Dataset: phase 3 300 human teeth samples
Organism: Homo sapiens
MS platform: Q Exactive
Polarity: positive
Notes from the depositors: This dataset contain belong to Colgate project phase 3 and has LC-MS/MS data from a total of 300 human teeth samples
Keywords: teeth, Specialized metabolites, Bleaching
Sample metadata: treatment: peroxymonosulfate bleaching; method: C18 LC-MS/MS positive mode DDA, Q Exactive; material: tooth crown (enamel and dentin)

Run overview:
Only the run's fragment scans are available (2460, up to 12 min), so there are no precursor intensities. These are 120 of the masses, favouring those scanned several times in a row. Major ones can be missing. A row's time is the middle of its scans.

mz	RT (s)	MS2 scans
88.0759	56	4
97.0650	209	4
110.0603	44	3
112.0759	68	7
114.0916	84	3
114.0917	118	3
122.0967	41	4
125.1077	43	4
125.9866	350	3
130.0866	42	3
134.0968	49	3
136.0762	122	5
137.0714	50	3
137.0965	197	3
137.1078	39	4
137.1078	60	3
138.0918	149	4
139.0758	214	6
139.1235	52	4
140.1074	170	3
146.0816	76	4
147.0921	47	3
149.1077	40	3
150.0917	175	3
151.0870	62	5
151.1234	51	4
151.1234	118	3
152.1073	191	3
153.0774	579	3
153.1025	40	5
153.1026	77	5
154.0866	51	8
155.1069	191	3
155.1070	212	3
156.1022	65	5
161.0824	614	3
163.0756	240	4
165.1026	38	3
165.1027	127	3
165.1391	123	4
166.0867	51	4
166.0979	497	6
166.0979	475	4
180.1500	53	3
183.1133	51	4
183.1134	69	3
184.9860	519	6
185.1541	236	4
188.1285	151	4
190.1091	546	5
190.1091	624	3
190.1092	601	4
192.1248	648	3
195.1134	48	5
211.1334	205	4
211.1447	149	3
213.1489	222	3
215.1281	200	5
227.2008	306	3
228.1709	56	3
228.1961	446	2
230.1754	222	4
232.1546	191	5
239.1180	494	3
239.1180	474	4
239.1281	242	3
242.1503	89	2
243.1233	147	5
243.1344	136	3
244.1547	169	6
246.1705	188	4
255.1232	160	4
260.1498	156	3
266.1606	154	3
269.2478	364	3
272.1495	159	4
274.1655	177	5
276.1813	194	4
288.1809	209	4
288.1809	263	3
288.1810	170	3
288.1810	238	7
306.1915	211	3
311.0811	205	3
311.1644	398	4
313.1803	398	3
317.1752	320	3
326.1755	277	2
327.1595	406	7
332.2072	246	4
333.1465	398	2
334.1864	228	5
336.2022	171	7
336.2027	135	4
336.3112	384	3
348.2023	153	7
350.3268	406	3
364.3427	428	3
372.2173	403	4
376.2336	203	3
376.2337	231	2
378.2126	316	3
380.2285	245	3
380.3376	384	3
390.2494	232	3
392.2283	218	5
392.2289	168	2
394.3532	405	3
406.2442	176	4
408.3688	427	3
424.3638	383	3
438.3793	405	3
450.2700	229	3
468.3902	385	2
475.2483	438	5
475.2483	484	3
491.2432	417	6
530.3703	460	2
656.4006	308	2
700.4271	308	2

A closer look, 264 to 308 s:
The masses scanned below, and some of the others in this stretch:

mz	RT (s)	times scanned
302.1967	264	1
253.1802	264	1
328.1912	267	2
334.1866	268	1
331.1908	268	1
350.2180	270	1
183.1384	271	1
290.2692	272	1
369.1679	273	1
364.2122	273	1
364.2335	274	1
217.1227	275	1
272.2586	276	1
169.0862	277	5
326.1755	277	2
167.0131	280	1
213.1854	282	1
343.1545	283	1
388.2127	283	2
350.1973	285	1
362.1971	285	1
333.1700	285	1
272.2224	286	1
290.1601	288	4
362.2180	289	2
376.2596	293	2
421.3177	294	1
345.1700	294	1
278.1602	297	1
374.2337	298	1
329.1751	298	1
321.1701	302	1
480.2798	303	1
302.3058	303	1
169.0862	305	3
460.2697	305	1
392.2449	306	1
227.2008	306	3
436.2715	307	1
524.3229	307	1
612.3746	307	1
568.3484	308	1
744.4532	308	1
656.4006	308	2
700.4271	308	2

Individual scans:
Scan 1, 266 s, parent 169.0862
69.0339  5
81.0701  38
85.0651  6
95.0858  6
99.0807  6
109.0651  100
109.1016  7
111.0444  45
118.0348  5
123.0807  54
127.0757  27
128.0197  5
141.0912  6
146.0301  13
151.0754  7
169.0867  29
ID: Composition C9H13O3+; not identified further.
Peak formulas, by exact mass: 69.0339 C4H5O+ (loss of C5H8O2) | 81.0701 C6H9+ (loss of C3H4O3) | 85.0651 C5H9O+ (loss of C4H4O2) | 95.0858 C7H11+ (loss of C2H2O3) | 99.0807 C6H11O+ (loss of C3H2O2) | 109.0651 C7H9O+ (loss of C2H4O2) | 111.0444 C6H7O2+ (loss of C3H6O) | 127.0757 C7H11O2+ (loss of C2H2O) | 141.0912 C8H13O2+ (loss of CO) | 151.0754 C9H11O2+ (loss of H2O) | 169.0867 C9H13O3+ (precursor)

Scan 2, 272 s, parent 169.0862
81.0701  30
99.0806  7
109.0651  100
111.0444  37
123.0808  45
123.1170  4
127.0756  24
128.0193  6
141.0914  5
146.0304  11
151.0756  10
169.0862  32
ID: Composition C9H13O3+; not identified further.
Peak formulas, by exact mass: 81.0701 C6H9+ (loss of C3H4O3) | 99.0806 C6H11O+ (loss of C3H2O2) | 109.0651 C7H9O+ (loss of C2H4O2) | 111.0444 C6H7O2+ (loss of C3H6O) | 127.0756 C7H11O2+ (loss of C2H2O) | 141.0914 C8H13O2+ (loss of CO) | 151.0756 C9H11O2+ (loss of H2O) | 169.0862 C9H13O3+ (precursor)

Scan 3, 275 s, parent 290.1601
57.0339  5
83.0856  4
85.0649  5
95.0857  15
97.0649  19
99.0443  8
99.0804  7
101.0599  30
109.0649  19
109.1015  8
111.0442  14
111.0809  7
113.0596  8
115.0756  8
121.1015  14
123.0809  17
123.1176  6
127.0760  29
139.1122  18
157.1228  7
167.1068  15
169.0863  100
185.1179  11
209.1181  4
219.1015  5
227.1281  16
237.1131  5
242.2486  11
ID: Likely formula C13H20O6 ([M+NH4]+, ion C13H24NO6+).
Peak formulas, by exact mass: 57.0339 C3H5O+ | 83.0856 C6H11+ | 85.0649 C5H9O+ | 95.0857 C7H11+ (loss of C6H13NO6) | 97.0649 C6H9O+ (loss of C7H15NO5) | 99.0443 C5H7O2+ (loss of C8H17NO4) | 99.0804 C6H11O+ (loss of C7H13NO5) | 101.0599 C5H9O2+ (loss of C8H15NO4) | 109.0649 C7H9O+ (loss of C6H15NO5) | 109.1015 C8H13+ (loss of C5H11NO6) | 111.0442 C6H7O2+ (loss of C7H17NO4) | 111.0809 C7H11O+ (loss of C6H13NO5) | 113.0596 C6H9O2+ (loss of C7H15NO4) | 115.0756 C6H11O2+ (loss of C7H13NO4) | 121.1015 C9H13+ (loss of C4H11NO6) | 123.1176 C9H15+ (loss of C4H9NO6) | 127.0760 C7H11O2+ (loss of C6H13NO4) | 139.1122 C9H15O+ (loss of C4H9NO5) | 157.1228 C9H17O2+ (loss of C4H7NO4) | 167.1068 C10H15O2+ (loss of C3H9NO4) | 169.0863 C9H13O3+ (loss of C4H11NO3) | 185.1179 C10H17O3+ (loss of C3H7NO3) | 209.1181 C12H17O3+ | 219.1015 C13H15O3+ | 227.1281 C12H19O4+ (loss of CH5NO2) | 237.1131 C13H17O4+ (loss of 2 H2O + NH3)

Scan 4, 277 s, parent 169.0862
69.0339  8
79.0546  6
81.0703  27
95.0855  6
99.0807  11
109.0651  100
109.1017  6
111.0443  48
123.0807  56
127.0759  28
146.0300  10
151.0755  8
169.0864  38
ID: Composition C9H13O3+; not identified further.
Peak formulas, by exact mass: 69.0339 C4H5O+ (loss of C5H8O2) | 79.0546 C6H7+ (loss of C3H6O3) | 81.0703 C6H9+ (loss of C3H4O3) | 95.0855 C7H11+ (loss of C2H2O3) | 99.0807 C6H11O+ (loss of C3H2O2) | 109.0651 C7H9O+ (loss of C2H4O2) | 111.0443 C6H7O2+ (loss of C3H6O) | 127.0759 C7H11O2+ (loss of C2H2O) | 151.0755 C9H11O2+ (loss of H2O) | 169.0864 C9H13O3+ (precursor)

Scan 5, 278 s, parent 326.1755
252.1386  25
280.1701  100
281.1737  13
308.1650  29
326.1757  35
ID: Composition C20H24NO3+; not identified further.
Peak formulas, by exact mass: 252.1386 C17H18NO+ (loss of C3H6O2) | 280.1701 C19H22NO+ (loss of CH2O2) | 308.1650 C20H22NO2+ (loss of H2O) | 326.1757 C20H24NO3+ (precursor)

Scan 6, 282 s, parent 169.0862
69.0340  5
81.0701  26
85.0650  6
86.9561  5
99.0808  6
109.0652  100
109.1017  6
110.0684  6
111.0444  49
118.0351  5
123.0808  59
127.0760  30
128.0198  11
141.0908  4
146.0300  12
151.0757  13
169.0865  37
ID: Composition C9H13O3+; not identified further.
Peak formulas, by exact mass: 69.0340 C4H5O+ (loss of C5H8O2) | 81.0701 C6H9+ (loss of C3H4O3) | 85.0650 C5H9O+ (loss of C4H4O2) | 99.0808 C6H11O+ (loss of C3H2O2) | 109.0652 C7H9O+ (loss of C2H4O2) | 111.0444 C6H7O2+ (loss of C3H6O) | 127.0760 C7H11O2+ (loss of C2H2O) | 141.0908 C8H13O2+ (loss of CO) | 151.0757 C9H11O2+ (loss of H2O) | 169.0865 C9H13O3+ (precursor)

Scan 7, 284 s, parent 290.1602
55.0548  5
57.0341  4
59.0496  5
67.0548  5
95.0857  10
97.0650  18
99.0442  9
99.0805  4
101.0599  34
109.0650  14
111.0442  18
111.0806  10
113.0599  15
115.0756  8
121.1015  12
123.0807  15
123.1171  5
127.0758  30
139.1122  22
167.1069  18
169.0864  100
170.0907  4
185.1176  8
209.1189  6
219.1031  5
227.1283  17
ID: Likely formula C13H20O6 ([M+NH4]+, ion C13H24NO6+).
Peak formulas, by exact mass: 55.0548 C4H7+ | 57.0341 C3H5O+ | 59.0496 C3H7O+ | 67.0548 C5H7+ | 95.0857 C7H11+ (loss of C6H13NO6) | 97.0650 C6H9O+ (loss of C7H15NO5) | 99.0442 C5H7O2+ (loss of C8H17NO4) | 99.0805 C6H11O+ (loss of C7H13NO5) | 101.0599 C5H9O2+ (loss of C8H15NO4) | 109.0650 C7H9O+ (loss of C6H15NO5) | 111.0442 C6H7O2+ (loss of C7H17NO4) | 111.0806 C7H11O+ (loss of C6H13NO5) | 113.0599 C6H9O2+ (loss of C7H15NO4) | 115.0756 C6H11O2+ (loss of C7H13NO4) | 121.1015 C9H13+ (loss of C4H11NO6) | 123.1171 C9H15+ (loss of C4H9NO6) | 127.0758 C7H11O2+ (loss of C6H13NO4) | 139.1122 C9H15O+ (loss of C4H9NO5) | 167.1069 C10H15O2+ (loss of C3H9NO4) | 169.0864 C9H13O3+ (loss of C4H11NO3) | 185.1176 C10H17O3+ (loss of C3H7NO3) | 219.1031 C13H15O3+ | 227.1283 C12H19O4+ (loss of CH5NO2)

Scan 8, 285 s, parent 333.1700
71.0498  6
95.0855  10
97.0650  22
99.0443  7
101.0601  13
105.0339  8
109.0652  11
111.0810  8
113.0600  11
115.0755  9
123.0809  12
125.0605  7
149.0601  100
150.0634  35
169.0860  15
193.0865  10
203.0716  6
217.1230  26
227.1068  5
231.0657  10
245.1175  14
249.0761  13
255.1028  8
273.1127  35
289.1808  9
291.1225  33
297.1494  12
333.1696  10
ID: Likely formula C19H24O5 ([M+H]+, ion C19H25O5+).
Peak formulas, by exact mass: 71.0498 C4H7O+ | 95.0855 C7H11+ | 97.0650 C6H9O+ | 99.0443 C5H7O2+ | 101.0601 C5H9O2+ | 105.0339 C7H5O+ | 109.0652 C7H9O+ | 111.0810 C7H11O+ | 113.0600 C6H9O2+ | 115.0755 C6H11O2+ | 125.0605 C7H9O2+ | 149.0601 C9H9O2+ (loss of C10H16O3) | 169.0860 C9H13O3+ (loss of C10H12O2) | 193.0865 C11H13O3+ (loss of C8H12O2) | 203.0716 C12H11O3+ (loss of C7H14O2) | 217.1230 C14H17O2+ (loss of C5H8O3) | 227.1068 C15H15O2+ (loss of C4H10O3) | 231.0657 C13H11O4+ (loss of C6H14O) | 245.1175 C15H17O3+ (loss of C4H8O2) | 249.0761 C13H13O5+ (loss of C6H12) | 255.1028 C16H15O3+ | 273.1127 C16H17O4+ (loss of C3H8O) | 289.1808 C18H25O3+ (loss of CO2) | 291.1225 C16H19O5+ (loss of C3H6) | 297.1494 C19H21O3+ (loss of 2 H2O) | 333.1696 C19H25O5+ (precursor)

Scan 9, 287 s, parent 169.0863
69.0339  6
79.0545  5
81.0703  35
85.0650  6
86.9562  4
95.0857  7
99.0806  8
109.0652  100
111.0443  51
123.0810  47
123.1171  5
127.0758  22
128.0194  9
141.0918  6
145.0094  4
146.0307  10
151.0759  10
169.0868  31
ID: Composition C9H13O3+; not identified further.
Peak formulas, by exact mass: 69.0339 C4H5O+ (loss of C5H8O2) | 79.0545 C6H7+ (loss of C3H6O3) | 81.0703 C6H9+ (loss of C3H4O3) | 85.0650 C5H9O+ (loss of C4H4O2) | 95.0857 C7H11+ (loss of C2H2O3) | 99.0806 C6H11O+ (loss of C3H2O2) | 109.0652 C7H9O+ (loss of C2H4O2) | 111.0443 C6H7O2+ (loss of C3H6O) | 127.0758 C7H11O2+ (loss of C2H2O) | 141.0918 C8H13O2+ (loss of CO) | 151.0759 C9H11O2+ (loss of H2O) | 169.0868 C9H13O3+ (precursor)

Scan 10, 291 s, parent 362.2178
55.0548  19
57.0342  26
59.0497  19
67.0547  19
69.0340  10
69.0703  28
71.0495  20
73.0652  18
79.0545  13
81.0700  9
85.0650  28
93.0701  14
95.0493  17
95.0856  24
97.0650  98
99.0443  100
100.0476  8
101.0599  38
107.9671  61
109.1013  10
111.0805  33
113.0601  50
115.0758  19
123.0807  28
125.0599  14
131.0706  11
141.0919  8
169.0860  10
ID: Tentative composition C17H32NO7+.
Peak formulas, by exact mass: 55.0548 C4H7+ | 57.0342 C3H5O+ | 59.0497 C3H7O+ | 67.0547 C5H7+ | 69.0340 C4H5O+ | 69.0703 C5H9+ | 71.0495 C4H7O+ | 73.0652 C4H9O+ | 79.0545 C6H7+ | 81.0700 C6H9+ | 85.0650 C5H9O+ | 93.0701 C7H9+ | 95.0493 C6H7O+ | 95.0856 C7H11+ | 97.0650 C6H9O+ | 99.0443 C5H7O2+ | 101.0599 C5H9O2+ | 109.1013 C8H13+ | 111.0805 C7H11O+ | 113.0601 C6H9O2+ | 115.0758 C6H11O2+ | 125.0599 C7H9O2+ | 131.0706 C6H11O3+ | 141.0919 C8H13O2+ | 169.0860 C9H13O3+ (loss of C8H19NO4)

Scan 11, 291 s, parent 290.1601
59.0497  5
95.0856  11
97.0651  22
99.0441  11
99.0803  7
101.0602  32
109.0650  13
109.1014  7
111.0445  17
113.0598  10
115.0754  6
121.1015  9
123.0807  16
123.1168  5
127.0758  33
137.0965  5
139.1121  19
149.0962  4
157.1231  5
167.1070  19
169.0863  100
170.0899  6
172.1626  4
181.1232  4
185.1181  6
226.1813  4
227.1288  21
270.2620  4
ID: Likely formula C13H20O6 ([M+NH4]+, ion C13H24NO6+).
Peak formulas, by exact mass: 59.0497 C3H7O+ | 95.0856 C7H11+ (loss of C6H13NO6) | 97.0651 C6H9O+ (loss of C7H15NO5) | 99.0441 C5H7O2+ (loss of C8H17NO4) | 99.0803 C6H11O+ (loss of C7H13NO5) | 101.0602 C5H9O2+ (loss of C8H15NO4) | 109.0650 C7H9O+ (loss of C6H15NO5) | 109.1014 C8H13+ (loss of C5H11NO6) | 111.0445 C6H7O2+ (loss of C7H17NO4) | 113.0598 C6H9O2+ (loss of C7H15NO4) | 115.0754 C6H11O2+ (loss of C7H13NO4) | 121.1015 C9H13+ (loss of C4H11NO6) | 123.1168 C9H15+ (loss of C4H9NO6) | 127.0758 C7H11O2+ (loss of C6H13NO4) | 137.0965 C9H13O+ (loss of C4H11NO5) | 139.1121 C9H15O+ (loss of C4H9NO5) | 149.0962 C10H13O+ | 157.1231 C9H17O2+ (loss of C4H7NO4) | 167.1070 C10H15O2+ (loss of C3H9NO4) | 169.0863 C9H13O3+ (loss of C4H11NO3) | 181.1232 C11H17O2+ (loss of C2H7NO4) | 185.1181 C10H17O3+ (loss of C3H7NO3) | 227.1288 C12H19O4+ (loss of CH5NO2)

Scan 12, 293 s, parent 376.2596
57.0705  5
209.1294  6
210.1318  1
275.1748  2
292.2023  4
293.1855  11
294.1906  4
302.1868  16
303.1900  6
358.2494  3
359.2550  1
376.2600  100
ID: Likely CC(C)(C)C(=O)Nc1cc(NC(=O)C(C)(C)C)cc(NC(=O)C(C)(C)C)c1 (C21H33N3O3, [M+H]+).
Peak formulas, by exact mass: 57.0705 C4H9+ | 209.1294 C11H17N2O2+ (loss of C10H17NO) | 292.2023 C16H26N3O2+ (loss of C5H8O) | 302.1868 C17H24N3O2+ (loss of C4H10O) | 358.2494 C21H32N3O2+ (loss of H2O) | 376.2600 C21H34N3O3+ (precursor)
Ranked candidates for C21H33N3O3 [M+H]+: CC(C)(C)C(=O)Nc1cc(NC(=O)C(C)(C)C)cc(NC(=O)C(C)(C)C)c1 76% | not listed 24%

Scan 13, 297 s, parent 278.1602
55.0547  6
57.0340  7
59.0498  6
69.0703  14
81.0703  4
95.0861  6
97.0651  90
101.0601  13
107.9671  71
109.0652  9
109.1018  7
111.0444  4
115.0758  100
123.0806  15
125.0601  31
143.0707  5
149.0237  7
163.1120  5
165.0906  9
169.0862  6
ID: Likely formula C12H20O6 ([M+NH4]+, ion C12H24NO6+).
Peak formulas, by exact mass: 55.0547 C4H7+ | 57.0340 C3H5O+ | 59.0498 C3H7O+ | 69.0703 C5H9+ | 81.0703 C6H9+ (loss of C6H15NO6) | 95.0861 C7H11+ (loss of C5H13NO6) | 97.0651 C6H9O+ (loss of C6H15NO5) | 101.0601 C5H9O2+ (loss of C7H15NO4) | 109.0652 C7H9O+ | 109.1018 C8H13+ (loss of C4H11NO6) | 111.0444 C6H7O2+ | 115.0758 C6H11O2+ (loss of C6H13NO4) | 125.0601 C7H9O2+ | 143.0707 C7H11O3+ (loss of C5H13NO3) | 149.0237 C8H5O3+ | 163.1120 C11H15O+ | 165.0906 C10H13O2+ | 169.0862 C9H13O3+

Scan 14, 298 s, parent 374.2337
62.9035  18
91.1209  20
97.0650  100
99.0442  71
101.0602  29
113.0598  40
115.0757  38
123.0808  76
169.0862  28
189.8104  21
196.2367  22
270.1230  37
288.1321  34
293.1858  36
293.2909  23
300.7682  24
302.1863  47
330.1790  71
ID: Tentative composition C22H32NO4+. Another ion of the same compound would help confirm this.
Peak formulas, by exact mass: 97.0650 C6H9O+ | 99.0442 C5H7O2+ | 101.0602 C5H9O2+ | 113.0598 C6H9O2+ | 115.0757 C6H11O2+ | 169.0862 C9H13O3+

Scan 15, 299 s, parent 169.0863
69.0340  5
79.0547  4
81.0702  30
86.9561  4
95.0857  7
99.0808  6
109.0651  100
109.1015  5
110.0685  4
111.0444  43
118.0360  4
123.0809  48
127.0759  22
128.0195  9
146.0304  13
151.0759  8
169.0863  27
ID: Composition C9H13O3+; not identified further.
Peak formulas, by exact mass: 69.0340 C4H5O+ (loss of C5H8O2) | 79.0547 C6H7+ (loss of C3H6O3) | 81.0702 C6H9+ (loss of C3H4O3) | 95.0857 C7H11+ (loss of C2H2O3) | 99.0808 C6H11O+ (loss of C3H2O2) | 109.0651 C7H9O+ (loss of C2H4O2) | 111.0444 C6H7O2+ (loss of C3H6O) | 127.0759 C7H11O2+ (loss of C2H2O) | 151.0759 C9H11O2+ (loss of H2O) | 169.0863 C9H13O3+ (precursor)

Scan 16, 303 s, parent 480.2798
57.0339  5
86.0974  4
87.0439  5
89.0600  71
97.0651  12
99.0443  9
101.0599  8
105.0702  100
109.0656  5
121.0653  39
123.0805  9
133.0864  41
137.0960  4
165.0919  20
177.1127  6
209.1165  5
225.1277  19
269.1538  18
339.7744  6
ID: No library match. Tentative formulas, best first: C22H42NO10+ 0.16. Low-mass fragments fit 165.0919 C10H13O2+, 133.0864 C6H13O3+, 121.0653 C8H9O+, 105.0702 C8H9+, 101.0599 C5H9O2+, 99.0443 C5H7O2+, 97.0651 C6H9O+, 89.0600 C4H9O2+.

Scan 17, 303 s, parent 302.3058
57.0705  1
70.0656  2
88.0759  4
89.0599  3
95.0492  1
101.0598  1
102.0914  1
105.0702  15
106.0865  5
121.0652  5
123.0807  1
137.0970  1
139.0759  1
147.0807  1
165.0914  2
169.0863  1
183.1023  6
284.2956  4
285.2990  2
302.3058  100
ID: Composition C18H40NO2+; not identified further.

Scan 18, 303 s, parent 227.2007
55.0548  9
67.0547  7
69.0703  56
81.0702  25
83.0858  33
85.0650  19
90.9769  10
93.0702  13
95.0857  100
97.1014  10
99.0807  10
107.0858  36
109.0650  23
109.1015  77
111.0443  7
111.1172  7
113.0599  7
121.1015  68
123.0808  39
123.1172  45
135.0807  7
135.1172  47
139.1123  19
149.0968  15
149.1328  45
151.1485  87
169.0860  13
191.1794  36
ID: Composition C14H27O2+; not identified further.
Peak formulas, by exact mass: 55.0548 C4H7+ (loss of C10H20O2) | 67.0547 C5H7+ (loss of C9H20O2) | 69.0703 C5H9+ (loss of C9H18O2) | 81.0702 C6H9+ (loss of C8H18O2) | 83.0858 C6H11+ (loss of C8H16O2) | 85.0650 C5H9O+ (loss of C9H18O) | 93.0702 C7H9+ | 95.0857 C7H11+ (loss of C7H16O2) | 97.1014 C7H13+ (loss of C7H14O2) | 99.0807 C6H11O+ (loss of C8H16O) | 107.0858 C8H11+ | 109.0650 C7H9O+ | 109.1015 C8H13+ (loss of C6H14O2) | 111.1172 C8H15+ (loss of C6H12O2) | 113.0599 C6H9O2+ (loss of C8H18) | 121.1015 C9H13+ | 123.1172 C9H15+ (loss of C5H12O2) | 139.1123 C9H15O+ (loss of C5H12O) | 149.1328 C11H17+ | 151.1485 C11H19+ (loss of C3H8O2) | 191.1794 C14H23+ (loss of 2 H2O)

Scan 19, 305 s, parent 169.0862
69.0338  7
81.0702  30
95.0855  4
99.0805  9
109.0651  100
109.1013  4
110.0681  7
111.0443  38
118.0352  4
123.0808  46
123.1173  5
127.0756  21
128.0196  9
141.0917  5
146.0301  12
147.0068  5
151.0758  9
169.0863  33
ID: Composition C9H13O3+; not identified further.
Peak formulas, by exact mass: 69.0338 C4H5O+ (loss of C5H8O2) | 81.0702 C6H9+ (loss of C3H4O3) | 95.0855 C7H11+ (loss of C2H2O3) | 99.0805 C6H11O+ (loss of C3H2O2) | 109.0651 C7H9O+ (loss of C2H4O2) | 111.0443 C6H7O2+ (loss of C3H6O) | 127.0756 C7H11O2+ (loss of C2H2O) | 141.0917 C8H13O2+ (loss of CO) | 151.0758 C9H11O2+ (loss of H2O) | 169.0863 C9H13O3+ (precursor)

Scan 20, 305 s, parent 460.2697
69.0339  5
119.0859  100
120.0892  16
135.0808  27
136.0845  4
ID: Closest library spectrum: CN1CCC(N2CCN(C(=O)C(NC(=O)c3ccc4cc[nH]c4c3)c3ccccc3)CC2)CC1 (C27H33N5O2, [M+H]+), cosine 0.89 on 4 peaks; too weak to name it. No formula scored well. Low-mass fragments fit 135.0808 C9H11O+, 119.0859 C9H11+, 69.0339 C4H5O+.

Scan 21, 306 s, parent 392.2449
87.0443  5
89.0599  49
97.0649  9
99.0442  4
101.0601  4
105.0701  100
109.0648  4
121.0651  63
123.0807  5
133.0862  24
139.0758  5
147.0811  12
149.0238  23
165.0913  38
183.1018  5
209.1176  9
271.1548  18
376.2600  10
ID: Tentative composition C22H34NO5+.
Peak formulas, by exact mass: 87.0443 C4H7O2+ | 97.0649 C6H9O+ | 99.0442 C5H7O2+ | 101.0601 C5H9O2+ | 105.0701 C8H9+ | 109.0648 C7H9O+ | 121.0651 C8H9O+ | 139.0758 C8H11O2+ | 147.0811 C10H11O+ | 149.0238 C8H5O3+ | 165.0913 C10H13O2+ | 183.1018 C10H15O3+ | 209.1176 C12H17O3+ (loss of C10H17NO2) | 271.1548 C14H23O5+ (loss of C8H11N)

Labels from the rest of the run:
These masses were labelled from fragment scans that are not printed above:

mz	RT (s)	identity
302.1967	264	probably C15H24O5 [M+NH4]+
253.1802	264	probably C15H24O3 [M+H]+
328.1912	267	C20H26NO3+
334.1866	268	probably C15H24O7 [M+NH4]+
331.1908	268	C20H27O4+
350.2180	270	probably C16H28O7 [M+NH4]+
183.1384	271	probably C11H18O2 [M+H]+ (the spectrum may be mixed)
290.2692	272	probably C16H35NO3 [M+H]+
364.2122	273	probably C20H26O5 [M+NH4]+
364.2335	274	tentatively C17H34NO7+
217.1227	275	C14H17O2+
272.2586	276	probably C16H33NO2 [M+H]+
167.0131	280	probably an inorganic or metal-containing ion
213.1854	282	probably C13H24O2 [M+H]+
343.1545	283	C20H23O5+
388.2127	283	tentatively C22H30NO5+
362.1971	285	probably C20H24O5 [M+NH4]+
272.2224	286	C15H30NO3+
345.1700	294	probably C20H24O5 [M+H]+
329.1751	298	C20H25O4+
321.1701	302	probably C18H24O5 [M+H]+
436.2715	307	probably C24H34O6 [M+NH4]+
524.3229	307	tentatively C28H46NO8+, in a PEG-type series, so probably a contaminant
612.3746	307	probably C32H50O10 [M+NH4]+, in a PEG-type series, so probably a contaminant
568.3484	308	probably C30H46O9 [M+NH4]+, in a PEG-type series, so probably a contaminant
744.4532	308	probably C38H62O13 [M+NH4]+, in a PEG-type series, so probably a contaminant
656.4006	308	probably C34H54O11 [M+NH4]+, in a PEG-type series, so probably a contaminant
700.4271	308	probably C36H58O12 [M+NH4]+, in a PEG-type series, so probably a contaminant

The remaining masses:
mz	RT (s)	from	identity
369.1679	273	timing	probably [M+Na]+ of the molecule that gives 364.2122 (C20H26O5)
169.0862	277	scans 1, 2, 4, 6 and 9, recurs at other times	C9H13O3+ (perhaps background, or a peak's tail)
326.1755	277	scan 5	C20H24NO3+
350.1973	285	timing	probably [M+NH4]+ of the molecule that gives 333.1700 (C19H24O5)
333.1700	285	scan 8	probably C19H24O5 [M+H]+
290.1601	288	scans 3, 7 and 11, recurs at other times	probably C13H20O6 [M+NH4]+ (perhaps background, or a peak's tail)
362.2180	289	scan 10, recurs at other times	tentatively C17H32NO7+ (perhaps background, or a peak's tail)
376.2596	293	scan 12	likely CC(C)(C)C(=O)Nc1cc(NC(=O)C(C)(C)C)cc(NC(=O)C(C)(C)C)c1, C21H33N3O3 [M+H]+, usually a lab contaminant
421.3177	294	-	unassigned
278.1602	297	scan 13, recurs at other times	probably C12H20O6 [M+NH4]+ (perhaps background, or a peak's tail)
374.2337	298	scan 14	tentatively C22H32NO4+
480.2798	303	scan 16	unassigned
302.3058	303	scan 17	probably C18H40NO2+
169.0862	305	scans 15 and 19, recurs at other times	C9H13O3+ (perhaps background, or a peak's tail)
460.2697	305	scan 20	unassigned
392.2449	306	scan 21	tentatively C22H34NO5+
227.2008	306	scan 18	C14H27O2+

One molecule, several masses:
- At 273 s, 2 masses probably come from one molecule, C20H26O5: 364.2122 [M+NH4]+ and 369.1679 [M+Na]+.
- At 285 s, 2 masses probably come from one molecule, C19H24O5: 333.1700 [M+H]+ and 350.1973 [M+NH4]+.